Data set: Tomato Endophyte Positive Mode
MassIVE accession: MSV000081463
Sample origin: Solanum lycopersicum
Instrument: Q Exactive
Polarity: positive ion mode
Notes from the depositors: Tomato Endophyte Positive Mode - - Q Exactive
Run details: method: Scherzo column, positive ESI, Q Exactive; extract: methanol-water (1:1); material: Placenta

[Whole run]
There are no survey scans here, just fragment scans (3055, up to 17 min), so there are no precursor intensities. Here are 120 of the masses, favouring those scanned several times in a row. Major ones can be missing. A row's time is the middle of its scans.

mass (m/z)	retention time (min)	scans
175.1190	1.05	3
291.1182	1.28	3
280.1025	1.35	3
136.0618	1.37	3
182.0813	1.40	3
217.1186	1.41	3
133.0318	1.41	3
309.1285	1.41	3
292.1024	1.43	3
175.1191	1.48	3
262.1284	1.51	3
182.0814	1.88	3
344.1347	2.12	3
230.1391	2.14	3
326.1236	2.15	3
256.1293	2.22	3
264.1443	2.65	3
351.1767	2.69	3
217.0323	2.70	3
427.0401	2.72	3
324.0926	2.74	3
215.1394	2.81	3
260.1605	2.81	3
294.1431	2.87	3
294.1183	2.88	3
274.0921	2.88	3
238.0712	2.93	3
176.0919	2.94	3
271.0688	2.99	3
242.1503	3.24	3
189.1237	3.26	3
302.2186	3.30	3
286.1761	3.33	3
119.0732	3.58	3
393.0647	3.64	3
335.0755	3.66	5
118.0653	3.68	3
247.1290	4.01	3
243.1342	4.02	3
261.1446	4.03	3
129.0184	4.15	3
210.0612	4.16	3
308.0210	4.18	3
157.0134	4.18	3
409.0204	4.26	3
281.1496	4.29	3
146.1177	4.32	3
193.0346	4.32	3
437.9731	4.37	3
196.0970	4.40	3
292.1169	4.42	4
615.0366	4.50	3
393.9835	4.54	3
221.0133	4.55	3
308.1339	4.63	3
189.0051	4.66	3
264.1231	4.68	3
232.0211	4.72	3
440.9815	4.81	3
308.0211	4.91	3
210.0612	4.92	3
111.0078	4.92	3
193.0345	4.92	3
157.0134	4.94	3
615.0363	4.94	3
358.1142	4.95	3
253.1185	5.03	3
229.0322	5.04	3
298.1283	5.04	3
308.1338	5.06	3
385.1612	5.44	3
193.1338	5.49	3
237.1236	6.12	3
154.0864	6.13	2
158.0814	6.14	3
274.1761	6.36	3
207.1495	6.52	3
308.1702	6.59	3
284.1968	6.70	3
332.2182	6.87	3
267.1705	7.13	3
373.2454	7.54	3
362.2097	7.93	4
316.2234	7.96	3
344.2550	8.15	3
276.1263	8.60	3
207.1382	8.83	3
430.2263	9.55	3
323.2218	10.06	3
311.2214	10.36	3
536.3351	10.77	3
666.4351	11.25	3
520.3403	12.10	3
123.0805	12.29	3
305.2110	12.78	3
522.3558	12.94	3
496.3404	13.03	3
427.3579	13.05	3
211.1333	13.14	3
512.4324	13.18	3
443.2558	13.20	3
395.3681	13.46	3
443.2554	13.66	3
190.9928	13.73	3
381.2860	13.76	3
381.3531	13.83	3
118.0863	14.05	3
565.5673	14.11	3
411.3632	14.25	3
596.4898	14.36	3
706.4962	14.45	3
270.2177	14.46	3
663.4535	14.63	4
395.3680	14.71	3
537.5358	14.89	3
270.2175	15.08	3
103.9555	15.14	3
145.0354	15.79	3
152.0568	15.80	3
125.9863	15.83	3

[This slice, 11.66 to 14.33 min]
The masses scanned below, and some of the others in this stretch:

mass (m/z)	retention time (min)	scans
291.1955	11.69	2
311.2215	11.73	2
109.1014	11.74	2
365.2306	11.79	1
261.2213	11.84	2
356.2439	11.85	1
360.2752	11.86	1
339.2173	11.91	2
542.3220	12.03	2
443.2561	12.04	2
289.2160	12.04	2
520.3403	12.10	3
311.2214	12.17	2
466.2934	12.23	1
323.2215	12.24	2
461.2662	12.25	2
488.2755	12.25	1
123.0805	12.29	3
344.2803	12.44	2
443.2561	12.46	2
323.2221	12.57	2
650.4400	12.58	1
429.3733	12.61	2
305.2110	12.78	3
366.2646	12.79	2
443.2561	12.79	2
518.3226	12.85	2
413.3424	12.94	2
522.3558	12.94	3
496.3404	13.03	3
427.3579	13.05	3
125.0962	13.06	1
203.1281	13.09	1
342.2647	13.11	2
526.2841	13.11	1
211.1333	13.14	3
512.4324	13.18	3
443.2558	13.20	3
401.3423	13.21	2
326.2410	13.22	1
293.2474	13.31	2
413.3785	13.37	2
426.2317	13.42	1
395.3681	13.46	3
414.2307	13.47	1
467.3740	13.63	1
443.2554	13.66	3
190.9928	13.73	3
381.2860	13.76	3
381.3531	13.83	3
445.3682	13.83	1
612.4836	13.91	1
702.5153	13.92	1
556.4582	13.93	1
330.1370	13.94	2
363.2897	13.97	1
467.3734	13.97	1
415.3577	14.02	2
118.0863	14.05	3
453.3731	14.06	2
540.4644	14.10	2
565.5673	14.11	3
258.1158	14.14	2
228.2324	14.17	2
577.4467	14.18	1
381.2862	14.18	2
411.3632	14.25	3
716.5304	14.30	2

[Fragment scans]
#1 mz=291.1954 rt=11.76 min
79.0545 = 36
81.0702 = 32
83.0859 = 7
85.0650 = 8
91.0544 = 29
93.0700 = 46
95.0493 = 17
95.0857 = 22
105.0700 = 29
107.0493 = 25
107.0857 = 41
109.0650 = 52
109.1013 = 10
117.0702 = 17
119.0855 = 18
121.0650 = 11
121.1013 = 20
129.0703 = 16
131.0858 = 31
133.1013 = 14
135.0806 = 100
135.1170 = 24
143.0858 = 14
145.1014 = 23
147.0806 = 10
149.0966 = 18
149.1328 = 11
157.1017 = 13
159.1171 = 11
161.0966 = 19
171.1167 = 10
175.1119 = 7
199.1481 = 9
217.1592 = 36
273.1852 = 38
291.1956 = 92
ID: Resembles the [M+H]+ spectrum of nandrolone (CC12CCC3C4=C(CCC3C1CCC2O)CC(=O)CC4, m/z 275.2006); the precursor differs by +O. 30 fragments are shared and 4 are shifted. Likely C18H26O3, observed as [M+H]+. The link is tentative.
Peaks: m/z 291.1956 C18H27O3+ (precursor); m/z 273.1852 C18H25O2+ loss of H2O; m/z 199.1481 C15H19+ loss of C3H8O3; m/z 175.1119 C12H15O+ loss of C6H12O2; m/z 171.1167 C13H15+ loss of C5H12O3; m/z 161.0966 C11H13O+ loss of C7H14O2; m/z 159.1171 C12H15+ loss of C6H12O3; m/z 157.1017 C12H13+ loss of C6H14O3; m/z 149.0966 C10H13O+ loss of C8H14O2; m/z 147.0806 C10H11O+ loss of C8H16O2; m/z 145.1014 C11H13+ loss of C7H14O3; m/z 143.0858 C11H11+ loss of C7H16O3; m/z 135.1170 C10H15+ loss of C8H12O3; m/z 135.0806 C9H11O+ loss of C9H16O2; m/z 133.1013 C10H13+ loss of C8H14O3; m/z 131.0858 C10H11+ loss of C8H16O3; m/z 129.0703 C10H9+ loss of C8H18O3; m/z 121.1013 C9H13+ loss of C9H14O3; m/z 121.0650 C8H9O+ loss of C10H18O2; m/z 119.0855 C9H11+ loss of C9H16O3; m/z 117.0702 C9H9+ loss of C9H18O3; m/z 109.1013 C8H13+ loss of C10H14O3; m/z 109.0650 C7H9O+ loss of C11H18O2; m/z 107.0857 C8H11+ loss of C10H16O3; m/z 107.0493 C7H7O+ loss of C11H20O2; m/z 105.0700 C8H9+ loss of C10H18O3; m/z 95.0857 C7H11+ loss of C11H16O3; m/z 95.0493 C6H7O+ loss of C12H20O2; m/z 93.0700 C7H9+ loss of C11H18O3; m/z 91.0544 C7H7+; m/z 81.0702 C6H9+; m/z 79.0545 C6H7+

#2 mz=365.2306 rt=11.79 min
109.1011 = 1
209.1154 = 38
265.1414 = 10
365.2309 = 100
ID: C19H34NaO5+; most likely C19H34O5 as [M+Na]+. No structure assigned. Estimated probability 0.97. Likely class: Fatty Acyls.
Peaks: m/z 365.2309 C19H34NaO5+ (precursor); m/z 265.1414 C13H22NaO4+ loss of C6H12O; m/z 209.1154 C10H18NaO3+ loss of C9H16O2

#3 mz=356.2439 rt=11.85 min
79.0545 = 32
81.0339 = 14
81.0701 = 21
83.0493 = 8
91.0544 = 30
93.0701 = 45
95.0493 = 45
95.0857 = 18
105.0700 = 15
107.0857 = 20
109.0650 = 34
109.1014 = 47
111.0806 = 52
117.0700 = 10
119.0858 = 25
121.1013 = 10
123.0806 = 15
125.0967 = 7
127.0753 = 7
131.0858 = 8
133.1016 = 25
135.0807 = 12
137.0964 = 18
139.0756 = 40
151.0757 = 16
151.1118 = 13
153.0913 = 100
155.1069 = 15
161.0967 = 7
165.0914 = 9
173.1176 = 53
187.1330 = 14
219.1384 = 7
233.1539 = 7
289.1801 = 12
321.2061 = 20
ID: C19H34NO5+; most likely C19H30O5 as [M+NH4]+. No structure assigned. Estimated probability 0.99.
Peaks: m/z 321.2061 C19H29O4+ loss of H2O + NH3; m/z 289.1801 C18H25O3+; m/z 187.1330 C10H19O3+ loss of C9H15NO2; m/z 173.1176 C9H17O3+ loss of C10H17NO2; m/z 165.0914 C10H13O2+ loss of C9H21NO3; m/z 161.0967 C11H13O+; m/z 155.1069 C9H15O2+; m/z 153.0913 C9H13O2+; m/z 151.1118 C10H15O+; m/z 151.0757 C9H11O2+; m/z 139.0756 C8H11O2+; m/z 137.0964 C9H13O+; m/z 135.0807 C9H11O+; m/z 133.1016 C10H13+; m/z 131.0858 C10H11+; m/z 127.0753 C7H11O2+; m/z 125.0967 C8H13O+; m/z 123.0806 C8H11O+; m/z 121.1013 C9H13+; m/z 119.0858 C9H11+; m/z 117.0700 C9H9+; m/z 111.0806 C7H11O+; m/z 109.1014 C8H13+; m/z 109.0650 C7H9O+; m/z 107.0857 C8H11+; m/z 105.0700 C8H9+; m/z 95.0857 C7H11+; m/z 95.0493 C6H7O+; m/z 93.0701 C7H9+; m/z 91.0544 C7H7+; m/z 83.0493 C5H7O+; m/z 81.0701 C6H9+; m/z 81.0339 C5H5O+; m/z 79.0545 C6H7+

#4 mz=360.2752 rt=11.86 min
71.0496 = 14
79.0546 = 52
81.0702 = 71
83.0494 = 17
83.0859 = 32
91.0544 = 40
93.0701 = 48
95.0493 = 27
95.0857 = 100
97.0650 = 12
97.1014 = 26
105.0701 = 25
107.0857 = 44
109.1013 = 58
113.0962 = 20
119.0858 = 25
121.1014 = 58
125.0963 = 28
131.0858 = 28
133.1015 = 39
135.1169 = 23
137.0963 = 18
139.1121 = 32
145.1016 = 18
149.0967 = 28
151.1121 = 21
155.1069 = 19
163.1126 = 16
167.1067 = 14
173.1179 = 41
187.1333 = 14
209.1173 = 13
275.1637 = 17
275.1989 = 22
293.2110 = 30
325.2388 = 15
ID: Comes out with scan 2, and together they fit one molecule, C19H34O5, as [M+Na]+ there and [M+NH4]+ here. Tentatively the lipid FA 18:2;O3 methyl ester (C19H34O5, [M+NH4]+). Estimated probability 0.51.
Peaks: m/z 325.2388 C19H33O4+ loss of H2O + NH3; m/z 293.2110 C18H29O3+; m/z 187.1333 C10H19O3+ loss of C9H19NO2; m/z 173.1179 C9H17O3+ loss of C10H21NO2; m/z 167.1067 C10H15O2+; m/z 163.1126 C11H15O+; m/z 155.1069 C9H15O2+; m/z 151.1121 C10H15O+; m/z 149.0967 C10H13O+; m/z 145.1016 C11H13+; m/z 139.1121 C9H15O+; m/z 137.0963 C9H13O+; m/z 135.1169 C10H15+; m/z 133.1015 C10H13+; m/z 131.0858 C10H11+; m/z 125.0963 C8H13O+; m/z 121.1014 C9H13+; m/z 119.0858 C9H11+; m/z 113.0962 C7H13O+; m/z 109.1013 C8H13+; m/z 107.0857 C8H11+; m/z 105.0701 C8H9+; m/z 97.1014 C7H13+; m/z 97.0650 C6H9O+; m/z 95.0857 C7H11+; m/z 95.0493 C6H7O+; m/z 93.0701 C7H9+; m/z 91.0544 C7H7+; m/z 83.0859 C6H11+; m/z 83.0494 C5H7O+; m/z 81.0702 C6H9+; m/z 79.0546 C6H7+; m/z 71.0496 C4H7O+

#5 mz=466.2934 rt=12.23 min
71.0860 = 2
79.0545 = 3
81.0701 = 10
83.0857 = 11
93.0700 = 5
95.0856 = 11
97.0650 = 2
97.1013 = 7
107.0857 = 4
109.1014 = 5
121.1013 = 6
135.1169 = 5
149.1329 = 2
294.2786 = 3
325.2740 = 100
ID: [M+H]+ of LPE 17:1, C22H44NO7P (rule-based lipid annotation).
Peaks: m/z 325.2740 C20H37O3+ loss of C2H8NO4P; m/z 135.1169 C10H15+; m/z 121.1013 C9H13+; m/z 109.1014 C8H13+; m/z 107.0857 C8H11+; m/z 97.1013 C7H13+; m/z 95.0856 C7H11+; m/z 93.0700 C7H9+; m/z 83.0857 C6H11+; m/z 81.0701 C6H9+

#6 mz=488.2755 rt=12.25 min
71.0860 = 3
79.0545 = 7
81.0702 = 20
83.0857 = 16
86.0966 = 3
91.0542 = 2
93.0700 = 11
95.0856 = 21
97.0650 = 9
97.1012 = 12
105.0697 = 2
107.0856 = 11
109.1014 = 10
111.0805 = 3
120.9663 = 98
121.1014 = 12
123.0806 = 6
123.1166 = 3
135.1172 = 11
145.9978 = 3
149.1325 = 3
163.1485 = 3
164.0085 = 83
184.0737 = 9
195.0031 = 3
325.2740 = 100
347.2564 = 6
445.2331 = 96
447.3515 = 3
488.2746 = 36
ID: Elutes with scan 5, and together they fit one molecule, C22H44NO7P, as [M+H]+ there and [M+Na]+ here. So this ion is probably C22H44NNaO7P+.
Peaks: m/z 488.2746 C22H44NNaO7P+ (precursor); m/z 445.2331 C20H39NaO7P+ loss of C2H5N; m/z 347.2564 C20H36NaO3+ loss of C2H8NO4P; m/z 325.2740 C20H37O3+ loss of C2H7NNaO4P; m/z 164.0085 C2H8NNaO4P+; m/z 135.1172 C10H15+; m/z 123.0806 C8H11O+; m/z 121.1014 C9H13+; m/z 109.1014 C8H13+; m/z 107.0856 C8H11+; m/z 97.1012 C7H13+; m/z 97.0650 C6H9O+; m/z 95.0856 C7H11+; m/z 93.0700 C7H9+; m/z 83.0857 C6H11+; m/z 81.0702 C6H9+; m/z 79.0545 C6H7+

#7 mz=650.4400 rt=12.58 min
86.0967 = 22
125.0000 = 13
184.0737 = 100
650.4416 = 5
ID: Probably PC 25:1;O, C33H65NO9P, as [M]+. Estimated probability 0.70.
Peaks: m/z 650.4416 C33H65NO9P+ (precursor); m/z 184.0737 C5H15NO4P+; m/z 125.0000 C2H6O4P+; m/z 86.0967 C5H12N+

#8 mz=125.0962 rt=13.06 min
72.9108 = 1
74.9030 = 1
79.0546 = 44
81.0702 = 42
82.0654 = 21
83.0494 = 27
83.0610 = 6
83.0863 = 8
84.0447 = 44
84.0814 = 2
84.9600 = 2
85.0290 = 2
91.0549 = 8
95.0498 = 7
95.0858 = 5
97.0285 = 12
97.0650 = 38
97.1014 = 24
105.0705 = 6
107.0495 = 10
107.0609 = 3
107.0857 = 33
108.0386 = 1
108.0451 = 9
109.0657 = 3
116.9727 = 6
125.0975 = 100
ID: Composition C8H13O+; not identified further. May be an in-source fragment. Estimated probability 1.00.
Peaks: m/z 125.0975 C8H13O+ (precursor); m/z 109.0657 C7H9O+ loss of CH4; m/z 107.0857 C8H11+ loss of H2O; m/z 97.1014 C7H13+ loss of CO; m/z 97.0650 C6H9O+ loss of C2H4; m/z 95.0858 C7H11+ loss of CH2O; m/z 95.0498 C6H7O+ loss of C2H6; m/z 91.0549 C7H7+; m/z 83.0863 C6H11+ loss of C2H2O; m/z 83.0494 C5H7O+ loss of C3H6; m/z 81.0702 C6H9+ loss of C2H4O; m/z 79.0546 C6H7+ loss of C2H6O

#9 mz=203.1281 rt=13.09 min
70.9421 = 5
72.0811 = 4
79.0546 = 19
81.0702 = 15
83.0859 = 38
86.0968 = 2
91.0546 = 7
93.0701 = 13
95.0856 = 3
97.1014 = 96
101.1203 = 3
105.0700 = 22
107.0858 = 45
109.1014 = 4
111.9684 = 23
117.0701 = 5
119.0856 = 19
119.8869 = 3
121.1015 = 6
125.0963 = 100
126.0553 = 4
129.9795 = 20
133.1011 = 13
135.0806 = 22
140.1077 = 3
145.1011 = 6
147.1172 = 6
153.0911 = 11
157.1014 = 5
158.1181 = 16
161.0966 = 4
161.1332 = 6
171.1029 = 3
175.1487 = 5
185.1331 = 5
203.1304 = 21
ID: C10H19O4+; most likely C10H18O4 as [M+H]+. No structure assigned. Estimated probability 0.98.
Ranked candidates for C10H18O4 [M+H]+: COC(=O)CCCCCCCC(=O)O: 0.30; Sebacic acid, O=C(O)CCCCCCCCC(=O)O: 0.15; other: 0.55
Peaks: m/z 203.1304 C10H19O4+ (precursor); m/z 153.0911 C9H13O2+; m/z 135.0806 C9H11O+; m/z 125.0963 C8H13O+ loss of C2H6O3; m/z 121.1015 C9H13+; m/z 119.0856 C9H11+; m/z 117.0701 C9H9+; m/z 109.1014 C8H13+ loss of C2H6O4; m/z 107.0858 C8H11+; m/z 105.0700 C8H9+; m/z 97.1014 C7H13+ loss of C3H6O4; m/z 93.0701 C7H9+; m/z 91.0546 C7H7+; m/z 83.0859 C6H11+ loss of C4H8O4; m/z 81.0702 C6H9+ loss of C4H10O4; m/z 79.0546 C6H7+

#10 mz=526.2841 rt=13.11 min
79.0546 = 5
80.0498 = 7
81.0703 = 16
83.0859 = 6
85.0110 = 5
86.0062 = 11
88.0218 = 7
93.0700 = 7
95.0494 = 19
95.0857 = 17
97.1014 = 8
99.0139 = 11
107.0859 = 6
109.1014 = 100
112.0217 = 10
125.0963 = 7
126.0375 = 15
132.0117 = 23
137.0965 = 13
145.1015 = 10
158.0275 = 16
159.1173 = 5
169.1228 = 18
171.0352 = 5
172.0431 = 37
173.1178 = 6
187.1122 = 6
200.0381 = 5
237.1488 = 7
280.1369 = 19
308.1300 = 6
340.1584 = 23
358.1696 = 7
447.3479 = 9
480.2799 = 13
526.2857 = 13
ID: Composition C27H44NO7S+; not identified further. Estimated probability 0.91.
Peaks: m/z 526.2857 C27H44NO7S+ (precursor); m/z 480.2799 C26H42NO5S+ loss of CH2O2; m/z 358.1696 C17H28NO5S+ loss of C10H16O2; m/z 340.1584 C17H26NO4S+ loss of C10H18O3; m/z 280.1369 C15H22NO2S+; m/z 237.1488 C14H21O3+; m/z 200.0381 C8H10NO3S+; m/z 187.1122 C13H15O+; m/z 173.1178 C9H17O3+; m/z 172.0431 C7H10NO2S+; m/z 169.1228 C10H17O2+; m/z 159.1173 C12H15+; m/z 158.0275 C6H8NO2S+; m/z 145.1015 C11H13+; m/z 137.0965 C9H13O+; m/z 132.0117 C4H6NO2S+; m/z 126.0375 C6H8NS+; m/z 125.0963 C8H13O+; m/z 112.0217 C5H6NS+; m/z 109.1014 C8H13+; m/z 107.0859 C8H11+; m/z 97.1014 C7H13+; m/z 95.0857 C7H11+; m/z 95.0494 C6H7O+; m/z 93.0700 C7H9+; m/z 88.0218 C3H6NS+; m/z 86.0062 C3H4NS+; m/z 85.0110 C4H5S+; m/z 83.0859 C6H11+; m/z 81.0703 C6H9+; m/z 80.0498 C5H6N+; m/z 79.0546 C6H7+

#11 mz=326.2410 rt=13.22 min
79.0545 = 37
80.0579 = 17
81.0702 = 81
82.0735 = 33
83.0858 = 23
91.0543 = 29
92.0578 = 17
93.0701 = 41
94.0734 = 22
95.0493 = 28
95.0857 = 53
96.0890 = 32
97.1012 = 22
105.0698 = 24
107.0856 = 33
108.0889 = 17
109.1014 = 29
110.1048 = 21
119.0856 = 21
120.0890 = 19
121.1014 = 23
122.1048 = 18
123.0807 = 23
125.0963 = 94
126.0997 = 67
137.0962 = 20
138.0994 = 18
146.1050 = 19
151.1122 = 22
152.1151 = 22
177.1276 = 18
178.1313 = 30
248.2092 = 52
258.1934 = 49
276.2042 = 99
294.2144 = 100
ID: Composition C19H33O4+; not identified further. The selected precursor is its M+1 isotope peak.

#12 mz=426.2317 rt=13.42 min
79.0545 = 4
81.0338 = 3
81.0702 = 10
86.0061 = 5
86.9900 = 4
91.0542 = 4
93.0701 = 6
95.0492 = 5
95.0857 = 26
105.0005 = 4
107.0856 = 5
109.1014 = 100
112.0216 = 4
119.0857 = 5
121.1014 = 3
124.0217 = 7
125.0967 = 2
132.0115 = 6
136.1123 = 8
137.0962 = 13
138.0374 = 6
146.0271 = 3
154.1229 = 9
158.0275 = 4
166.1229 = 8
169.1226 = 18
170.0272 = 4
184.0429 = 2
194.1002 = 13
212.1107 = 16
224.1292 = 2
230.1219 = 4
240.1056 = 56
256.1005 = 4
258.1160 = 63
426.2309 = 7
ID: Ion formula probably C22H36NO5S+. Estimated probability 0.74.
Peaks: m/z 426.2309 C22H36NO5S+ (precursor); m/z 258.1160 C12H20NO3S+ loss of C10H16O2; m/z 256.1005 C12H18NO3S+ loss of C10H18O2; m/z 240.1056 C12H18NO2S+ loss of C10H18O3; m/z 230.1219 C11H20NO2S+ loss of C11H16O3; m/z 212.1107 C11H18NOS+; m/z 194.1002 C11H16NS+; m/z 169.1226 C10H17O2+; m/z 166.1229 C10H16NO+; m/z 154.1229 C9H16NO+; m/z 138.0374 C7H8NS+; m/z 137.0962 C9H13O+; m/z 136.1123 C9H14N+; m/z 132.0115 C4H6NO2S+; m/z 124.0217 C6H6NS+; m/z 119.0857 C9H11+; m/z 112.0216 C5H6NS+; m/z 109.1014 C8H13+; m/z 107.0856 C8H11+; m/z 95.0857 C7H11+; m/z 95.0492 C6H7O+; m/z 93.0701 C7H9+; m/z 86.0061 C3H4NS+; m/z 81.0702 C6H9+; m/z 79.0545 C6H7+

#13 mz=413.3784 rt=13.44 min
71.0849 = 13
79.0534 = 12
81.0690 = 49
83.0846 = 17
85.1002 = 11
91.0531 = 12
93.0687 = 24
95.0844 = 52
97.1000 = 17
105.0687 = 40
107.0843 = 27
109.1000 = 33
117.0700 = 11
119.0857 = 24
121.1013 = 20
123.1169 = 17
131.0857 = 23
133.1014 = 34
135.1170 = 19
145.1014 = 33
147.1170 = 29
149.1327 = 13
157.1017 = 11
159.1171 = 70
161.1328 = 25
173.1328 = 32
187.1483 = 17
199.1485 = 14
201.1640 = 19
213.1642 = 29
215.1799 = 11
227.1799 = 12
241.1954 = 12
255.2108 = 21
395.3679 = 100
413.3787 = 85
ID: Composition C29H49O+; not identified further. Estimated probability 1.00. Likely class: Steroids and steroid derivatives.
Peaks: m/z 413.3787 C29H49O+ (precursor); m/z 395.3679 C29H47+ loss of H2O; m/z 255.2108 C19H27+ loss of C10H22O; m/z 241.1954 C18H25+ loss of C11H24O; m/z 227.1799 C17H23+ loss of C12H26O; m/z 215.1799 C16H23+ loss of C13H26O; m/z 213.1642 C16H21+; m/z 201.1640 C15H21+; m/z 199.1485 C15H19+; m/z 187.1483 C14H19+; m/z 173.1328 C13H17+; m/z 161.1328 C12H17+; m/z 159.1171 C12H15+; m/z 157.1017 C12H13+; m/z 149.1327 C11H17+; m/z 147.1170 C11H15+; m/z 145.1014 C11H13+; m/z 135.1170 C10H15+; m/z 133.1014 C10H13+; m/z 131.0857 C10H11+; m/z 123.1169 C9H15+; m/z 121.1013 C9H13+; m/z 119.0857 C9H11+; m/z 117.0700 C9H9+; m/z 79.0534 C6H7+; m/z 71.0849 C5H11+

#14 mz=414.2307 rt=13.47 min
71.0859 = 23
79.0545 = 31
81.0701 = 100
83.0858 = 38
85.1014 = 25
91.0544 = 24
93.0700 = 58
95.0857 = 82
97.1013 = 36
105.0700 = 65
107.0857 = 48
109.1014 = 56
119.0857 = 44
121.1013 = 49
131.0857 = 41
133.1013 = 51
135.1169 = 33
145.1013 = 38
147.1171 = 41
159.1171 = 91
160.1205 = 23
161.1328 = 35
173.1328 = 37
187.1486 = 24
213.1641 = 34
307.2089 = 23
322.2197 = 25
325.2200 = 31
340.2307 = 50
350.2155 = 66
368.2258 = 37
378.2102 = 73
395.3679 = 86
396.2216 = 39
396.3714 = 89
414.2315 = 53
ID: C21H36NO5S+; most likely C21H35NO5S as [M+H]+. No structure assigned. Estimated probability 0.76.
Peaks: m/z 414.2315 C21H36NO5S+ (precursor); m/z 396.2216 C21H34NO4S+ loss of H2O; m/z 378.2102 C21H32NO3S+ loss of 2 H2O; m/z 368.2258 C20H34NO3S+ loss of CH2O2; m/z 350.2155 C20H32NO2S+ loss of CH2O2 + H2O; m/z 340.2307 C19H34NO2S+ loss of C2H2O3; m/z 325.2200 C19H33O2S+ loss of C2H3NO3; m/z 322.2197 C19H32NOS+ loss of C2H4O4; m/z 307.2089 C19H31OS+ loss of C2H5NO4; m/z 213.1641 C16H21+; m/z 187.1486 C14H19+; m/z 173.1328 C13H17+; m/z 161.1328 C12H17+; m/z 159.1171 C12H15+; m/z 147.1171 C11H15+; m/z 145.1013 C11H13+; m/z 135.1169 C10H15+; m/z 133.1013 C10H13+; m/z 131.0857 C10H11+; m/z 121.1013 C9H13+; m/z 119.0857 C9H11+; m/z 109.1014 C8H13+; m/z 107.0857 C8H11+; m/z 105.0700 C8H9+; m/z 97.1013 C7H13+; m/z 95.0857 C7H11+; m/z 93.0700 C7H9+; m/z 91.0544 C7H7+; m/z 85.1014 C6H13+; m/z 83.0858 C6H11+; m/z 81.0701 C6H9+; m/z 79.0545 C6H7+; m/z 71.0859 C5H11+

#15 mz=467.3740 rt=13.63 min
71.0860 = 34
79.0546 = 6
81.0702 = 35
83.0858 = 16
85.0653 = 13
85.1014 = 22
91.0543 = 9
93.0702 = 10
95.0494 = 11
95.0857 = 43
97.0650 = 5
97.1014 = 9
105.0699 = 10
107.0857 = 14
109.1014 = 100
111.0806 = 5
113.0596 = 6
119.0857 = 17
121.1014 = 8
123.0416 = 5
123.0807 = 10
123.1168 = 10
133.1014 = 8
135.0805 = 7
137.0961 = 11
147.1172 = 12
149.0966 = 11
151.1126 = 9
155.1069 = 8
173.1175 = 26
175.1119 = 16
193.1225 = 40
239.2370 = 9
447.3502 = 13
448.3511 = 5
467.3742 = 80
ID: Formula C28H50O5 ([M+H]+), rings plus double bonds: 4. No structure assigned.
Peaks: m/z 467.3742 C28H51O5+ (precursor); m/z 239.2370 C16H31O+; m/z 193.1225 C12H17O2+; m/z 175.1119 C12H15O+; m/z 173.1175 C9H17O3+; m/z 155.1069 C9H15O2+; m/z 151.1126 C10H15O+; m/z 149.0966 C10H13O+; m/z 147.1172 C11H15+; m/z 137.0961 C9H13O+; m/z 135.0805 C9H11O+; m/z 133.1014 C10H13+; m/z 123.1168 C9H15+; m/z 123.0807 C8H11O+; m/z 121.1014 C9H13+; m/z 119.0857 C9H11+; m/z 113.0596 C6H9O2+; m/z 111.0806 C7H11O+; m/z 109.1014 C8H13+; m/z 107.0857 C8H11+; m/z 105.0699 C8H9+; m/z 97.1014 C7H13+; m/z 97.0650 C6H9O+; m/z 95.0857 C7H11+; m/z 95.0494 C6H7O+; m/z 93.0702 C7H9+; m/z 91.0543 C7H7+; m/z 85.1014 C6H13+; m/z 85.0653 C5H9O+; m/z 83.0858 C6H11+; m/z 81.0702 C6H9+; m/z 79.0546 C6H7+; m/z 71.0860 C5H11+

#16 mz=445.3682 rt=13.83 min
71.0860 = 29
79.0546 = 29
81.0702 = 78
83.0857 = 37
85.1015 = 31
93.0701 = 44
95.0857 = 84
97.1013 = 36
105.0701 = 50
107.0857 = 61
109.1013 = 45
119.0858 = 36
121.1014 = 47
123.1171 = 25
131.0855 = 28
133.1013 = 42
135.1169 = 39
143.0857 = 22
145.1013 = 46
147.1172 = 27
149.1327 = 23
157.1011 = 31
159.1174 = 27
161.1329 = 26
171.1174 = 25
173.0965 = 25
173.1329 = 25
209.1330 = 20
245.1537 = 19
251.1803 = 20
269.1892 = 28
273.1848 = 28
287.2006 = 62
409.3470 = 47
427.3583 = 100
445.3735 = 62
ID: Level 3: related to the [M+H-H2O]+ ion of cholestan-6-oxo-3,5-diol (LMST01010126), CC(C)CCCC(C)C1CCC2C3CC(=O)C4(O)CC(O)CCC4(C)C3CCC12C, with +C2H4O (+44.0262 Da). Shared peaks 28, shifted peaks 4. That gives C29H49O3+. The link is tentative.
Peaks: m/z 445.3735 C29H49O3+ (precursor); m/z 427.3583 C29H47O2+ loss of H2O; m/z 409.3470 C29H45O+ loss of 2 H2O; m/z 173.1329 C13H17+; m/z 171.1174 C13H15+; m/z 161.1329 C12H17+; m/z 159.1174 C12H15+; m/z 157.1011 C12H13+; m/z 149.1327 C11H17+; m/z 147.1172 C11H15+; m/z 145.1013 C11H13+; m/z 143.0857 C11H11+; m/z 135.1169 C10H15+; m/z 133.1013 C10H13+; m/z 131.0855 C10H11+; m/z 123.1171 C9H15+; m/z 121.1014 C9H13+; m/z 119.0858 C9H11+; m/z 109.1013 C8H13+; m/z 107.0857 C8H11+; m/z 105.0701 C8H9+; m/z 97.1013 C7H13+; m/z 95.0857 C7H11+; m/z 93.0701 C7H9+; m/z 83.0857 C6H11+; m/z 81.0702 C6H9+; m/z 71.0860 C5H11+

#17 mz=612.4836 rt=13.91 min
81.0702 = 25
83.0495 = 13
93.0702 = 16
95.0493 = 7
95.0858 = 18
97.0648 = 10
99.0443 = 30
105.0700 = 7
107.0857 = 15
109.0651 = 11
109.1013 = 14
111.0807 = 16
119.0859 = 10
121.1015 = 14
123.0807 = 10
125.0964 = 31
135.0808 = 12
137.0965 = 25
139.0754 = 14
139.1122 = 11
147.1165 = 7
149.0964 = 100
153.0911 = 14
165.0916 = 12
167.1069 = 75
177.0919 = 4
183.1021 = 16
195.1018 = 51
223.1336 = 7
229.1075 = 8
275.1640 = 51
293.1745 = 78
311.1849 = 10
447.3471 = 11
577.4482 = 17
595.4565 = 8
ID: Ion formula probably C35H66NO7+. Estimated probability 0.58.
Peaks: m/z 595.4565 C35H63O7+ loss of NH3; m/z 577.4482 C35H61O6+ loss of H2O + NH3; m/z 311.1849 C17H27O5+; m/z 293.1745 C17H25O4+; m/z 275.1640 C17H23O3+; m/z 229.1075 C11H17O5+; m/z 223.1336 C13H19O3+; m/z 195.1018 C11H15O3+; m/z 183.1021 C10H15O3+; m/z 177.0919 C11H13O2+; m/z 167.1069 C10H15O2+; m/z 165.0916 C10H13O2+; m/z 153.0911 C9H13O2+; m/z 149.0964 C10H13O+; m/z 147.1165 C11H15+; m/z 139.1122 C9H15O+; m/z 139.0754 C8H11O2+; m/z 137.0965 C9H13O+; m/z 135.0808 C9H11O+; m/z 125.0964 C8H13O+; m/z 123.0807 C8H11O+; m/z 121.1015 C9H13+; m/z 119.0859 C9H11+; m/z 111.0807 C7H11O+; m/z 109.1013 C8H13+; m/z 109.0651 C7H9O+; m/z 107.0857 C8H11+; m/z 105.0700 C8H9+; m/z 99.0443 C5H7O2+; m/z 97.0648 C6H9O+; m/z 95.0858 C7H11+; m/z 95.0493 C6H7O+; m/z 93.0702 C7H9+; m/z 83.0495 C5H7O+; m/z 81.0702 C6H9+

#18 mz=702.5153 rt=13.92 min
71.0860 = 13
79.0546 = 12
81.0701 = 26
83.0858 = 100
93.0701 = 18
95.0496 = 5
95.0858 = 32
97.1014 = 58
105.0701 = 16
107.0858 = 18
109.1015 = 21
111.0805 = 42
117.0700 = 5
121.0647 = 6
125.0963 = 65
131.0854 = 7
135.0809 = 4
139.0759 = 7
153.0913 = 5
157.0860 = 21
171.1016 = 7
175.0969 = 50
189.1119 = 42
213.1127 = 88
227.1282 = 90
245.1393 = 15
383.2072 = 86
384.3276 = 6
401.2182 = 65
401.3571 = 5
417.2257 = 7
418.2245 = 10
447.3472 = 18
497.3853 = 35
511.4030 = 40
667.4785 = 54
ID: Ion formula probably C38H72NO10+.
Peaks: m/z 667.4785 C38H67O9+ loss of H2O + NH3; m/z 497.3853 C29H53O6+; m/z 401.2182 C20H33O8+; m/z 384.3276 C26H42NO+; m/z 383.2072 C20H31O7+; m/z 245.1393 C12H21O5+; m/z 227.1282 C12H19O4+; m/z 213.1127 C11H17O4+; m/z 189.1119 C9H17O4+; m/z 175.0969 C8H15O4+; m/z 171.1016 C9H15O3+; m/z 157.0860 C8H13O3+; m/z 153.0913 C9H13O2+; m/z 139.0759 C8H11O2+; m/z 135.0809 C9H11O+; m/z 131.0854 C10H11+; m/z 125.0963 C8H13O+; m/z 121.0647 C8H9O+; m/z 117.0700 C9H9+; m/z 111.0805 C7H11O+; m/z 109.1015 C8H13+; m/z 107.0858 C8H11+; m/z 105.0701 C8H9+; m/z 97.1014 C7H13+; m/z 95.0858 C7H11+; m/z 95.0496 C6H7O+; m/z 93.0701 C7H9+; m/z 83.0858 C6H11+; m/z 81.0701 C6H9+; m/z 79.0546 C6H7+; m/z 71.0860 C5H11+

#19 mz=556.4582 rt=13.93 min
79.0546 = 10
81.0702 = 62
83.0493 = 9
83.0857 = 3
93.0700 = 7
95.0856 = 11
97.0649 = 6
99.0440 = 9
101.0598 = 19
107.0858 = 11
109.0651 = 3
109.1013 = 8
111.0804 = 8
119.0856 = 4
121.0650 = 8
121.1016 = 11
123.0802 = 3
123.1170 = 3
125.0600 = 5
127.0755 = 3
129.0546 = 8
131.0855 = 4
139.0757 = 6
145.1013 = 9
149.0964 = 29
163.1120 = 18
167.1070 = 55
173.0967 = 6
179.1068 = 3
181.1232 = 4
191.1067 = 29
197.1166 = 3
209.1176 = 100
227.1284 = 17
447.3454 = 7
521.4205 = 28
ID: C32H62NO6+; most likely C32H58O6 as [M+NH4]+. No structure assigned. Estimated probability 0.81.
Peaks: m/z 521.4205 C32H57O5+ loss of H2O + NH3; m/z 227.1284 C12H19O4+; m/z 209.1176 C12H17O3+; m/z 191.1067 C12H15O2+; m/z 173.0967 C12H13O+; m/z 167.1070 C10H15O2+; m/z 163.1120 C11H15O+; m/z 149.0964 C10H13O+; m/z 145.1013 C11H13+; m/z 139.0757 C8H11O2+; m/z 129.0546 C6H9O3+; m/z 125.0600 C7H9O2+; m/z 121.1016 C9H13+; m/z 121.0650 C8H9O+; m/z 111.0804 C7H11O+; m/z 109.1013 C8H13+; m/z 107.0858 C8H11+; m/z 101.0598 C5H9O2+; m/z 99.0440 C5H7O2+; m/z 97.0649 C6H9O+; m/z 95.0856 C7H11+; m/z 93.0700 C7H9+; m/z 83.0493 C5H7O+; m/z 81.0702 C6H9+; m/z 79.0546 C6H7+

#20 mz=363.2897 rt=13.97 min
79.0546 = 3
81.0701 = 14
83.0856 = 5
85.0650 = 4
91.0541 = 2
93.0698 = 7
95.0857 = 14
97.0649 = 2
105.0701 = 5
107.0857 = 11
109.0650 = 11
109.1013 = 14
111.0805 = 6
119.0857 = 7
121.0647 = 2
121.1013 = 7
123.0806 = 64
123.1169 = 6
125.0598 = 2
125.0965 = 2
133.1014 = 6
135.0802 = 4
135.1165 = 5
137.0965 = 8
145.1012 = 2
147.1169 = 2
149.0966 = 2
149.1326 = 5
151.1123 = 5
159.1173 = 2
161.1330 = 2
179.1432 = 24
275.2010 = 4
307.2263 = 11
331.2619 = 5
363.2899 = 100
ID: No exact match. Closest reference: FA 20:3 ([M+H]+ 307.2632), shifted by +56.0262 (+C3H4O). 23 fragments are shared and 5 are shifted. Ion C23H39O3+, neutral C23H38O3. The link is tentative.
Peaks: m/z 363.2899 C23H39O3+ (precursor); m/z 179.1432 C12H19O+ loss of C11H20O2; m/z 161.1330 C12H17+; m/z 159.1173 C12H15+; m/z 151.1123 C10H15O+; m/z 149.1326 C11H17+; m/z 149.0966 C10H13O+; m/z 147.1169 C11H15+; m/z 145.1012 C11H13+; m/z 137.0965 C9H13O+; m/z 135.1165 C10H15+; m/z 135.0802 C9H11O+; m/z 133.1014 C10H13+; m/z 125.0965 C8H13O+; m/z 123.1169 C9H15+; m/z 123.0806 C8H11O+; m/z 121.1013 C9H13+; m/z 119.0857 C9H11+; m/z 111.0805 C7H11O+; m/z 109.1013 C8H13+; m/z 109.0650 C7H9O+; m/z 107.0857 C8H11+; m/z 105.0701 C8H9+; m/z 97.0649 C6H9O+; m/z 95.0857 C7H11+; m/z 93.0698 C7H9+; m/z 91.0541 C7H7+; m/z 85.0650 C5H9O+; m/z 83.0856 C6H11+; m/z 81.0701 C6H9+; m/z 79.0546 C6H7+

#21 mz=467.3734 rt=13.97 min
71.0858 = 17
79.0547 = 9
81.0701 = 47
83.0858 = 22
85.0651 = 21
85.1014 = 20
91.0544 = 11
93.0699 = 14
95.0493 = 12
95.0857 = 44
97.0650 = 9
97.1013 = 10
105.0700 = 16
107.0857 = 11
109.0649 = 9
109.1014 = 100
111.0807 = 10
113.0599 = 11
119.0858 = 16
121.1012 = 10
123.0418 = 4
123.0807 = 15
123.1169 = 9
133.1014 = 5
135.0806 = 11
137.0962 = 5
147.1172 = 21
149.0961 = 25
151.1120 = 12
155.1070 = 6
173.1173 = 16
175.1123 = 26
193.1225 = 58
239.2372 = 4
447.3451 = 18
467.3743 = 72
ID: Formula only (level 4): C28H50O5, [M+H]+.
Peaks: m/z 467.3743 C28H51O5+ (precursor); m/z 239.2372 C16H31O+; m/z 193.1225 C12H17O2+; m/z 175.1123 C12H15O+; m/z 173.1173 C9H17O3+; m/z 155.1070 C9H15O2+; m/z 151.1120 C10H15O+; m/z 149.0961 C10H13O+; m/z 147.1172 C11H15+; m/z 137.0962 C9H13O+; m/z 135.0806 C9H11O+; m/z 133.1014 C10H13+; m/z 123.1169 C9H15+; m/z 123.0807 C8H11O+; m/z 121.1012 C9H13+; m/z 119.0858 C9H11+; m/z 113.0599 C6H9O2+; m/z 111.0807 C7H11O+; m/z 109.1014 C8H13+; m/z 109.0649 C7H9O+; m/z 107.0857 C8H11+; m/z 105.0700 C8H9+; m/z 97.1013 C7H13+; m/z 97.0650 C6H9O+; m/z 95.0857 C7H11+; m/z 95.0493 C6H7O+; m/z 93.0699 C7H9+; m/z 91.0544 C7H7+; m/z 85.1014 C6H13+; m/z 85.0651 C5H9O+; m/z 83.0858 C6H11+; m/z 81.0701 C6H9+; m/z 79.0547 C6H7+; m/z 71.0858 C5H11+

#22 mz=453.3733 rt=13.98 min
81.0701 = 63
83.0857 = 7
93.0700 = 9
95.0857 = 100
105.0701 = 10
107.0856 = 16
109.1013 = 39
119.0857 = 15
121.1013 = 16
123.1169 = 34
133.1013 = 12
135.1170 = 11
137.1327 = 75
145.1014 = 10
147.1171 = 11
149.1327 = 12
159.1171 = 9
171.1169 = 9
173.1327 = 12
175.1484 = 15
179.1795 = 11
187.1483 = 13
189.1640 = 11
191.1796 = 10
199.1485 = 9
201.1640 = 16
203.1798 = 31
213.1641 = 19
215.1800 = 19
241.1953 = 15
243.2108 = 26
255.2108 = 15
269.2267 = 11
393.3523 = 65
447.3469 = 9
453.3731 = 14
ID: Composition C31H49O2+; not identified further. Estimated probability 1.00.
Peaks: m/z 453.3731 C31H49O2+ (precursor); m/z 393.3523 C29H45+ loss of C2H4O2; m/z 269.2267 C20H29+ loss of C11H20O2; m/z 255.2108 C19H27+ loss of C12H22O2; m/z 243.2108 C18H27+; m/z 241.1953 C18H25+; m/z 215.1800 C16H23+; m/z 213.1641 C16H21+; m/z 203.1798 C15H23+; m/z 201.1640 C15H21+; m/z 199.1485 C15H19+; m/z 191.1796 C14H23+; m/z 189.1640 C14H21+; m/z 187.1483 C14H19+; m/z 179.1795 C13H23+; m/z 175.1484 C13H19+; m/z 173.1327 C13H17+; m/z 171.1169 C13H15+; m/z 159.1171 C12H15+; m/z 149.1327 C11H17+; m/z 147.1171 C11H15+; m/z 145.1014 C11H13+; m/z 137.1327 C10H17+; m/z 135.1170 C10H15+; m/z 133.1013 C10H13+; m/z 123.1169 C9H15+; m/z 121.1013 C9H13+; m/z 119.0857 C9H11+; m/z 109.1013 C8H13+; m/z 107.0856 C8H11+; m/z 105.0701 C8H9+; m/z 95.0857 C7H11+; m/z 93.0700 C7H9+; m/z 83.0857 C6H11+; m/z 81.0701 C6H9+

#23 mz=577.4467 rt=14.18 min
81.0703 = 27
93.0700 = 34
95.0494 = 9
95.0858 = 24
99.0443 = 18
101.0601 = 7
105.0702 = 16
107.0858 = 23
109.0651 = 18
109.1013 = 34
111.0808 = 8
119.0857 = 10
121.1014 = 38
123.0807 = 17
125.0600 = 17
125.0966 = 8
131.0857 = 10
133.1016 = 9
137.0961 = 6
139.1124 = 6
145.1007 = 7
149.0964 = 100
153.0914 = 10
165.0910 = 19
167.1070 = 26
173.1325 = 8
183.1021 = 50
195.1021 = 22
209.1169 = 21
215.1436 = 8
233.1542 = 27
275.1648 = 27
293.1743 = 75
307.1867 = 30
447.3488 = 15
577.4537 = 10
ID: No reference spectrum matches. Candidate ion formulas, none certain: C35H61O6+ 0.89. If right, neutral C35H60O6, [M+H]+. If C35H61O6+: assigned product ions: 447.3488 C28H47O4+, 293.1743 C17H25O4+, 275.1648 C17H23O3+, 233.1542 C15H21O2+, 215.1436 C15H19O+, 209.1169 C12H17O3+, 195.1021 C11H15O3+, 183.1021 C10H15O3+, 173.1325 C13H17+, 167.1070 C10H15O2+, 165.0910 C10H13O2+, 153.0914 C9H13O2+, 149.0964 C10H13O+, 145.1007 C11H13+, 139.1124 C9H15O+, 137.0961 C9H13O+, 133.1016 C10H13+, 131.0857 C10H11+, 125.0966 C8H13O+, 125.0600 C7H9O2+, 123.0807 C8H11O+, 121.1014 C9H13+, 119.0857 C9H11+, 111.0808 C7H11O+, 109.1013 C8H13+, 109.0651 C7H9O+, 107.0858 C8H11+, 105.0702 C8H9+, 101.0601 C5H9O2+, 99.0443 C5H7O2+, 95.0858 C7H11+, 95.0494 C6H7O+, 93.0700 C7H9+, 81.0703 C6H9+.

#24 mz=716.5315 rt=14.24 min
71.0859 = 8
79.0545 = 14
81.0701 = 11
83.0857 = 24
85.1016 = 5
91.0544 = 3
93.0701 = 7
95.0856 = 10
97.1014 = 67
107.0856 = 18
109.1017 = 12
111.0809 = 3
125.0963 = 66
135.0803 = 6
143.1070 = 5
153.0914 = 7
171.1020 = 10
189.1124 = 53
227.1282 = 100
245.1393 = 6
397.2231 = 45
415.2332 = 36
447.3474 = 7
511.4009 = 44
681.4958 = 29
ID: Ion formula probably C39H74NO10+.
Peaks: m/z 681.4958 C39H69O9+ loss of H2O + NH3; m/z 511.4009 C30H55O6+; m/z 415.2332 C21H35O8+; m/z 245.1393 C12H21O5+; m/z 227.1282 C12H19O4+; m/z 189.1124 C9H17O4+; m/z 171.1020 C9H15O3+; m/z 153.0914 C9H13O2+; m/z 143.1070 C8H15O2+; m/z 135.0803 C9H11O+; m/z 125.0963 C8H13O+; m/z 109.1017 C8H13+; m/z 107.0856 C8H11+; m/z 97.1014 C7H13+; m/z 95.0856 C7H11+; m/z 93.0701 C7H9+; m/z 85.1016 C6H13+; m/z 83.0857 C6H11+; m/z 81.0701 C6H9+; m/z 79.0545 C6H7+; m/z 71.0859 C5H11+

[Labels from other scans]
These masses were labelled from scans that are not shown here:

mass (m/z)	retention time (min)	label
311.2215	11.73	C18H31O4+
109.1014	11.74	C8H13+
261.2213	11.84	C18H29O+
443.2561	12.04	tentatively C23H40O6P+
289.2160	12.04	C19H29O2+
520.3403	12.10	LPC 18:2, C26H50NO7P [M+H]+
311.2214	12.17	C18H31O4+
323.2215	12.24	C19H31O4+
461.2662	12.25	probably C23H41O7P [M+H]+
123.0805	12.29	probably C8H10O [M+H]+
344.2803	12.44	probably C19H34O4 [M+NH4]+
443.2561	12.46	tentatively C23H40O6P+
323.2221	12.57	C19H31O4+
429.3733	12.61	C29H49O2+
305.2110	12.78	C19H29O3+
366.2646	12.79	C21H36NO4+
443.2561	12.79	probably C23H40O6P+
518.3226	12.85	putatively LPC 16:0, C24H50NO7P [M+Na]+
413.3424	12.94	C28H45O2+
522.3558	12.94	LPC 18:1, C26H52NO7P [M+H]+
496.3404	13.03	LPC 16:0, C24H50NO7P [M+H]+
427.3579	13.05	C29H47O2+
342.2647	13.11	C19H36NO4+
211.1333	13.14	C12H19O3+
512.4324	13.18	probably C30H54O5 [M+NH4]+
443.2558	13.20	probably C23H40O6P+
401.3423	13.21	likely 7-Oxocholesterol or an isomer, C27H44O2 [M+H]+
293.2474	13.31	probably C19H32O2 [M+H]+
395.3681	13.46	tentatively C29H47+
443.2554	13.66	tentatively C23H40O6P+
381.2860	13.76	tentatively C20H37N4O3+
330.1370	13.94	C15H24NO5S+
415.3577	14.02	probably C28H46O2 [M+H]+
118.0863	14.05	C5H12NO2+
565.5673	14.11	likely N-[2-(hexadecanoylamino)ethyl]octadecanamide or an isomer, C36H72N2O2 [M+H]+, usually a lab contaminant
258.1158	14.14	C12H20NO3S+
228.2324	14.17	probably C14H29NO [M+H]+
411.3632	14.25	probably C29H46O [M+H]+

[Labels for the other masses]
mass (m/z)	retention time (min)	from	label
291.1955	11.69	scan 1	probably C18H26O3 [M+H]+
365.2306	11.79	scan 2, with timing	probably [M+Na]+ of the molecule that gives 360.2752 (tentatively FA 18:2;O3 methyl ester)
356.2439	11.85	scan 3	probably C19H30O5 [M+NH4]+
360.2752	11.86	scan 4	tentatively FA 18:2;O3 methyl ester, C19H34O5 [M+NH4]+
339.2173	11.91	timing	probably [M+H]+ of the molecule that gives 356.2439 (C19H30O5)
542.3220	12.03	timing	probably [M+Na]+ of the molecule that gives 520.3403 (LPC 18:2)
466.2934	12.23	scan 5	LPE 17:1, C22H44NO7P [M+H]+
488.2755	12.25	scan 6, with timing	probably [M+Na]+ of the molecule that gives 466.2934 (LPE 17:1)
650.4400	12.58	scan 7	likely PC 25:1;O, C33H65NO9P [M]+
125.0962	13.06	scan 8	C8H13O+
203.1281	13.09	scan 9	probably C10H18O4 [M+H]+
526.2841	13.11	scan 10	C27H44NO7S+
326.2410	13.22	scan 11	perhaps an isotope peak of C19H33O4+
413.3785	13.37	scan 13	C29H49O+
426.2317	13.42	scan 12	tentatively C22H36NO5S+
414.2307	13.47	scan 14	probably C21H35NO5S [M+H]+
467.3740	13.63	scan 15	probably C28H50O5 [M+H]+
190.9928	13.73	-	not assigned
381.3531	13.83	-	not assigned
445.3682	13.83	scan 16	C29H49O3+
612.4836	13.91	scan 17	tentatively C35H66NO7+
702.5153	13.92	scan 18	tentatively C38H72NO10+
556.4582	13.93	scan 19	probably C32H58O6 [M+NH4]+
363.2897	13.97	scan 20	probably C23H38O3 [M+H]+
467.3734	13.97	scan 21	probably C28H50O5 [M+H]+
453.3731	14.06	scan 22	C31H49O2+
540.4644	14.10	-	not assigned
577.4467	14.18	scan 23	not assigned
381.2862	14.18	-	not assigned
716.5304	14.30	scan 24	tentatively C39H74NO10+

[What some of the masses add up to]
- At 11.85 min, 2 masses probably come from one molecule, C19H30O5: 356.2439 [M+NH4]+ and 339.2173 [M+H]+.
- At 11.86 min, 2 masses probably come from one molecule, tentatively FA 18:2;O3 methyl ester (C19H34O5): 360.2752 [M+NH4]+ and 365.2306 [M+Na]+.
- At 12.10 min, 2 masses probably come from one molecule, LPC 18:2 (C26H50NO7P): 520.3403 [M+H]+ and 542.3220 [M+Na]+.
- At 12.23 min, 2 masses probably come from one molecule, LPE 17:1 (C22H44NO7P): 466.2934 [M+H]+ and 488.2755 [M+Na]+.